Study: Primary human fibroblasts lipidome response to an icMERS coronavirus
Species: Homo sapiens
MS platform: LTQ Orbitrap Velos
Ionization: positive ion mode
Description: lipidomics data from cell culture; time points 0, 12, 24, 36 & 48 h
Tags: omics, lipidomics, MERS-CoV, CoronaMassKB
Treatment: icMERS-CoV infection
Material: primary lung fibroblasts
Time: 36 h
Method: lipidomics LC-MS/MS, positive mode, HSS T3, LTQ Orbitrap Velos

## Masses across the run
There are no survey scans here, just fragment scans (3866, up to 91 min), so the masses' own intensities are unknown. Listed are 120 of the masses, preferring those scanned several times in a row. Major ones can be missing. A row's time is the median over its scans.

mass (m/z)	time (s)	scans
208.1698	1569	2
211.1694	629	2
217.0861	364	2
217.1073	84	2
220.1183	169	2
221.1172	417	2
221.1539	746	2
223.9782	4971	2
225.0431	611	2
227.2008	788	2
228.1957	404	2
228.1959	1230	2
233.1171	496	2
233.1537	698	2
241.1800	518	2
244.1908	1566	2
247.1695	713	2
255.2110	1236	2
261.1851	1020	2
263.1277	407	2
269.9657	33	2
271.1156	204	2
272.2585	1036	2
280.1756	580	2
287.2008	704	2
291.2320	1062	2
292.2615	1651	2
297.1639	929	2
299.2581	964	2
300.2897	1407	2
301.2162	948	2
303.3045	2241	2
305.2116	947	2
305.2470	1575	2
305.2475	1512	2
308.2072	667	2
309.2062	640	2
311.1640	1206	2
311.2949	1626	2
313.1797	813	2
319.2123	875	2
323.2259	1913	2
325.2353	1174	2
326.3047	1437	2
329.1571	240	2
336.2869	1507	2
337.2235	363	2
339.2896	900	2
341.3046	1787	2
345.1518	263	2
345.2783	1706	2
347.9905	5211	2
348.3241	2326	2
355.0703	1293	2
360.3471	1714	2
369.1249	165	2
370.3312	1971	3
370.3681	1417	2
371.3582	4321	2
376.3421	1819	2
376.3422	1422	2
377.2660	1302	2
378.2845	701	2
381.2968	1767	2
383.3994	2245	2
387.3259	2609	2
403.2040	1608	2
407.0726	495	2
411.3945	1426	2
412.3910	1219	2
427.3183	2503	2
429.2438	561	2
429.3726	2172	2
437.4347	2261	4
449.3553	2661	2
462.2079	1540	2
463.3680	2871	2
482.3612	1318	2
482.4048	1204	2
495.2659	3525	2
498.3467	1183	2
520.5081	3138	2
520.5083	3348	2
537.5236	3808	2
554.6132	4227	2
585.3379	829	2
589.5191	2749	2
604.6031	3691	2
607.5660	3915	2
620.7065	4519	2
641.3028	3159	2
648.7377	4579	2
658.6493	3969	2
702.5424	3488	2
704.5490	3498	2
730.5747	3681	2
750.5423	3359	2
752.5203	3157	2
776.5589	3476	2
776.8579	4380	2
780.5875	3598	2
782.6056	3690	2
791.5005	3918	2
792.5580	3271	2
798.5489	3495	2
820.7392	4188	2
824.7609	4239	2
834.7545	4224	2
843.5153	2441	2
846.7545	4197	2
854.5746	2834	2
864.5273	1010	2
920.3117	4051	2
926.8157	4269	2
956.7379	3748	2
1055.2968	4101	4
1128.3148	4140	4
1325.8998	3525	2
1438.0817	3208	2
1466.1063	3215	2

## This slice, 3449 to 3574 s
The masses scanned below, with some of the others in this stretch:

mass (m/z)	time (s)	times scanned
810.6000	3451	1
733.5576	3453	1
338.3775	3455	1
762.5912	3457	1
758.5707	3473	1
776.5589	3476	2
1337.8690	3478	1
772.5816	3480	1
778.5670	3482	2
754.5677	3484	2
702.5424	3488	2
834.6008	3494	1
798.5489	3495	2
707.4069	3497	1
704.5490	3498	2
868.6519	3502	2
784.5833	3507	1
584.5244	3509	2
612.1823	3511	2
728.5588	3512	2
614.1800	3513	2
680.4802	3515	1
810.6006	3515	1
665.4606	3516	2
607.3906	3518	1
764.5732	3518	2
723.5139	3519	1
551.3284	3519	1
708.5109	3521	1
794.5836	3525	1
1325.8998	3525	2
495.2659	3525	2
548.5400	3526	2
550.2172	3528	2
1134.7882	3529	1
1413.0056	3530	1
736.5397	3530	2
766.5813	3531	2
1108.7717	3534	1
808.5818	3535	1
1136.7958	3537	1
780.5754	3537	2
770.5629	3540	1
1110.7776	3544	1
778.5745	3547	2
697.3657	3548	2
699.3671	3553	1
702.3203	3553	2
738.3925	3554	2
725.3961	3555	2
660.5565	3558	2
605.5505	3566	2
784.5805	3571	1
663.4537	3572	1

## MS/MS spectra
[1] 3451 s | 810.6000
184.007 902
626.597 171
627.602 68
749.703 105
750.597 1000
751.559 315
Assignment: Ion formula probably C46H85NO8P+.

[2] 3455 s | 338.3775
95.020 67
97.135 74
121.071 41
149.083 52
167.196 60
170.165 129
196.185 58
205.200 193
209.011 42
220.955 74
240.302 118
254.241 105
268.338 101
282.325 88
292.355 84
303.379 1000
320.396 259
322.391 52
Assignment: Ion formula probably C23H48N+. This scan alone may not settle the call.

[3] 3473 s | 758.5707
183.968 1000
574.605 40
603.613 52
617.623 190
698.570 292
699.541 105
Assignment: Ion formula probably C42H81NO8P+. This scan alone may not settle the call. Much of the strong signal is not assigned to this ion.

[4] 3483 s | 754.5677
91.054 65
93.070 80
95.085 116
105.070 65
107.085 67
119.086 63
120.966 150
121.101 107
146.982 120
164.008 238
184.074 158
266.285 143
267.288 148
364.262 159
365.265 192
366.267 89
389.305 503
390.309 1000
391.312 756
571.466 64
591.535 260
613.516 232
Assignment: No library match. Formula: undetermined. By mass alone: 121.101 C9H13+, 119.086 C9H11+, 107.085 C8H11+, 105.070 C8H9+, 95.085 C7H11+, 93.070 C7H9+, 91.054 C7H7+.

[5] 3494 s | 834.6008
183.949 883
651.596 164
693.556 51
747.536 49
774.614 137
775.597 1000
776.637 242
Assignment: Likely the lipid PC 40:6 (C48H84NO8P, [M+H]+). This scan alone may not settle the call. Estimated probability 0.73.
Peaks: 651.596 = C44H77NO2+•; 693.556 = C42H78O5P+; 775.597 = C47H84O6P+ (CHNO2 lost)

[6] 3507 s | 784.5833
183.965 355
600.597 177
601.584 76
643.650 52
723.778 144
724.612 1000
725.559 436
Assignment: Ion formula probably C44H83NO8P+.

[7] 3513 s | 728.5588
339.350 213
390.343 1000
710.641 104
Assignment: Composition C41H79NO7P+; not identified further. This scan alone may not settle the call.

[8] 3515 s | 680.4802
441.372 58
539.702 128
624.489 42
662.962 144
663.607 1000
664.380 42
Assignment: Ion formula probably C42H67NO4P+. This ion alone may not settle the call. Much of the strong signal is not assigned to this ion.

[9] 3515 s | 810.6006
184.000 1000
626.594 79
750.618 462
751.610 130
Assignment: Likely formula C46H84NO8P ([M+H]+, ion C46H85NO8P+). This scan alone may not settle the call. Estimated probability 0.84.
Peaks: 184.000 = C3H7NO6P+

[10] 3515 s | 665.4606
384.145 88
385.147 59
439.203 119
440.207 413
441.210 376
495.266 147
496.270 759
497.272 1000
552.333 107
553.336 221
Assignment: Ion formula probably C42H64O4P+. The selected precursor is its M+2 isotope peak.

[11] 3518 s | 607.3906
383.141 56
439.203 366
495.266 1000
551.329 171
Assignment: Likely formula C38H55O4P ([M+H]+, ion C38H56O4P+). Estimated probability 0.88.
Peaks: 383.141 = C22H24O4P+; 439.203 = C26H32O4P+; 495.266 = C30H40O4P+; 551.329 = C34H48O4P+ (C4H8 lost)
Ranked candidates for C38H55O4P [M+H]+: CC(C)(C)c1ccc(OP(=O)(Oc2ccc(C(C)(C)C)cc2C(C)(C)C)Oc2ccc(C(C)(C)C)cc2C(C)(C)C)cc1 (in silico) (16%); (2-tert-butylphenyl) bis(2,4-ditert-butylphenyl) phosphate, CC(C)(C)c1ccc(OP(=O)(Oc2ccccc2C(C)(C)C)Oc2ccc(C(C)(C)C)cc2C(C)(C)C)c(C(C)(C)C)c1 (4%); something else (80%)

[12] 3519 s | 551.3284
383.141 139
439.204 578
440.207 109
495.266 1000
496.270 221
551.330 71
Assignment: Likely formula C34H47O4P ([M+H]+, ion C34H48O4P+). Estimated probability 0.74.
Peaks: 383.141 = C22H24O4P+; 439.204 = C26H32O4P+; 495.266 = C30H40O4P+ (C4H8 lost); 551.330 = C34H48O4P+ (precursor)
Ranked candidates for C34H47O4P [M+H]+: bis(2,4-ditert-butylphenyl) phenyl phosphate, CC(C)(C)c1ccc(OP(=O)(Oc2ccccc2)Oc2ccc(C(C)(C)C)cc2C(C)(C)C)c(C(C)(C)C)c1 (19%); CC(C)(C)c1ccc(OP(=O)(Oc2ccc(C(C)(C)C)cc2)Oc2ccc(C(C)(C)C)cc2C(C)(C)C)cc1 (in silico) (3%); something else (78%)

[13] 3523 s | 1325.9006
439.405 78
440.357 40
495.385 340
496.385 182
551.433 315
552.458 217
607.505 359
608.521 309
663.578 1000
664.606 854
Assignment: Ion formula probably C84H127O8P2+. This ion alone may not settle the call. Much of the strong signal is not assigned to this ion.

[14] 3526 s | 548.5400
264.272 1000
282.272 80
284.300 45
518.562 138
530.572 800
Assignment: Composition C36H70NO2+; not identified further. This scan alone may not settle the call. Much of the strong signal is not assigned to this ion.

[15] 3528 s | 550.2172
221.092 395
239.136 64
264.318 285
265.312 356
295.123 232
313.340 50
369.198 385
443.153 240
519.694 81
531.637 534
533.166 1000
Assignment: Reads as siloxane background ion. This scan alone may not settle the call. Estimated probability 0.93.

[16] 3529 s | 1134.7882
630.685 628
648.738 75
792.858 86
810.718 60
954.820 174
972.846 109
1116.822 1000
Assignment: Ion formula probably C60H112NO18+. This scan alone may not settle the call. Much of the strong signal is not assigned to this ion.

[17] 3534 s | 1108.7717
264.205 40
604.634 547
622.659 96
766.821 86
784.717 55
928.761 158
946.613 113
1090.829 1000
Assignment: Ion formula probably C58H110NO18+. This scan alone may not settle the call. Much of the strong signal is not assigned to this ion.

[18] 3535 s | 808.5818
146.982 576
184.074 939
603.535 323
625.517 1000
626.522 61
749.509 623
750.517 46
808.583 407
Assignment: Ion formula probably C44H84NNaO8P+. This scan alone may not settle the call. Estimated probability 0.74.
Peaks: 146.982 = C2H5NaO4P+; 603.535 = C39H71O4+; 749.509 = C41H75NaO8P+ (C3H9N lost); 808.583 = C44H84NNaO8P+ (precursor)

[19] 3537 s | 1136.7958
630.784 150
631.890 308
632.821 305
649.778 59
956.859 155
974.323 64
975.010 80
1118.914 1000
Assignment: Ion formula probably C60H112NO18+. The selected precursor is its M+2 isotope peak.

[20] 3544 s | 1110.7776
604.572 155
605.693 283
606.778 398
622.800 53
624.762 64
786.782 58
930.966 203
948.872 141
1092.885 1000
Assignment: Ion formula probably C58H110NO18+. The selected precursor is its M+2 isotope peak.

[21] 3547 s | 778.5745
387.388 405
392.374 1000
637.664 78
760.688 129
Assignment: Composition C45H81NO7P+; not identified further. This scan alone may not settle the call. Much of the strong signal is not assigned to this ion.

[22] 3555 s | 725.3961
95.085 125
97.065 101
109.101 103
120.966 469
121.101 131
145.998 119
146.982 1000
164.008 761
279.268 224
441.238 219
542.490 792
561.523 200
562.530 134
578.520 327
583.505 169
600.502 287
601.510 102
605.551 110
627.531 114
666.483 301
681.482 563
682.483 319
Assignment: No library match. Formula: undetermined. By mass alone: 121.101 C9H13+, 109.101 C8H13+, 97.065 C6H9O+, 95.085 C7H11+.

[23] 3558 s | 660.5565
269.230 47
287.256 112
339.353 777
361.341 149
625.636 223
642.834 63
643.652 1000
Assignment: Reads as inorganic or metal-containing ion. Estimated probability 0.80.

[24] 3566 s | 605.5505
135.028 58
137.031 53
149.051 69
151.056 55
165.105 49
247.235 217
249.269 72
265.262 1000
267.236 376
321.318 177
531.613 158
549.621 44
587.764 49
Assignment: Composition C39H73O4+; not identified further. This scan alone may not settle the call. Much of the strong signal is not assigned to this ion.

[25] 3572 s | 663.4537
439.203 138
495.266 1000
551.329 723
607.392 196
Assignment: [M+H]+ of C42H63O4P, probably Tris(2,4-di-tert-butylphenyl)phosphate, CC(C)(C)c1ccc(OP(=O)(Oc2ccc(C(C)(C)C)cc2C(C)(C)C)Oc2ccc(C(C)(C)C)cc2C(C)(C)C)c(C(C)(C)C)c1. Estimated probability 0.80.
Peaks: 439.203 = C26H32O4P+; 495.266 = C30H40O4P+; 551.329 = C34H48O4P+; 607.392 = C38H56O4P+ (C4H8 lost)
Ranked candidates for C42H63O4P [M+H]+: Tris(2,4-di-tert-butylphenyl)phosphate, CC(C)(C)c1ccc(OP(=O)(Oc2ccc(C(C)(C)C)cc2C(C)(C)C)Oc2ccc(C(C)(C)C)cc2C(C)(C)C)c(C(C)(C)C)c1 (80%); tris(3,5-ditert-butylphenyl) phosphate, CC(C)(C)c1cc(OP(=O)(Oc2cc(C(C)(C)C)cc(C(C)(C)C)c2)Oc2cc(C(C)(C)C)cc(C(C)(C)C)c2)cc(C(C)(C)C)c1 (4%); something else (16%)

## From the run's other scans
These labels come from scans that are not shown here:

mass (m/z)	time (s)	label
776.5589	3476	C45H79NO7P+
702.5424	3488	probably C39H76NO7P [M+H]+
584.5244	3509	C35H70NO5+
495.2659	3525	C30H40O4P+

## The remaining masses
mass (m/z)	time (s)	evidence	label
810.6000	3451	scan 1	tentatively C46H85NO8P+
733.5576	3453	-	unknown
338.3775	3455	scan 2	tentatively C23H48N+
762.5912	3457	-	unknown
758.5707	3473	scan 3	tentatively C42H81NO8P+ (the spectrum may be mixed)
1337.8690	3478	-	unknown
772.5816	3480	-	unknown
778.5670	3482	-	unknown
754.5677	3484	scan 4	unknown
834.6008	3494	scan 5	likely PC 40:6, C48H84NO8P [M+H]+
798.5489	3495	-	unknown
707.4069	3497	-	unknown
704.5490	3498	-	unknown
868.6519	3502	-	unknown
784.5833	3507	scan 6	tentatively C44H83NO8P+
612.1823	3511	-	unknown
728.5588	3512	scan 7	probably C41H79NO7P+
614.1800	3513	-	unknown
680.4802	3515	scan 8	tentatively C42H67NO4P+ (the spectrum may be mixed)
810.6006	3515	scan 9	probably C46H84NO8P [M+H]+
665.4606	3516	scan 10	perhaps an isotope peak of C42H64O4P+
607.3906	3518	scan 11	probably C38H55O4P [M+H]+
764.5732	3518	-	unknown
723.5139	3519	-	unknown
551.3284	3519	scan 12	probably C34H47O4P [M+H]+
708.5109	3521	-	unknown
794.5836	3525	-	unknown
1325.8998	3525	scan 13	tentatively C84H127O8P2+ (the spectrum may be mixed)
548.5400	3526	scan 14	probably C36H70NO2+ (the spectrum may be mixed)
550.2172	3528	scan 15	probably a siloxane background ion
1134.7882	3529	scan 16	tentatively C60H112NO18+ (the spectrum may be mixed)
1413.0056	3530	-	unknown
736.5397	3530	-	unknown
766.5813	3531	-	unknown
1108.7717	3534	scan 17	tentatively C58H110NO18+ (the spectrum may be mixed)
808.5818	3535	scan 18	tentatively C44H84NNaO8P+
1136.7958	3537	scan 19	perhaps an isotope peak of C60H112NO18+
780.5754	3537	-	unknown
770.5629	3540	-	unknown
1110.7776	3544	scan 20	perhaps an isotope peak of C58H110NO18+
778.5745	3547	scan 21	probably C45H81NO7P+ (the spectrum may be mixed)
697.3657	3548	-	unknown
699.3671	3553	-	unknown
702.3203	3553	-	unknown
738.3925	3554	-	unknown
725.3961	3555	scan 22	unknown
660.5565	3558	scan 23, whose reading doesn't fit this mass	unknown
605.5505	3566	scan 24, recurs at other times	probably C39H73O4+ (the spectrum may be mixed) (perhaps background, or a peak's tail)
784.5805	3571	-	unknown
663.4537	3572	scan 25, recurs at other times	likely Tris(2,4-di-tert-butylphenyl)phosphate, C42H63O4P [M+H]+, usually a lab contaminant (perhaps background, or a peak's tail)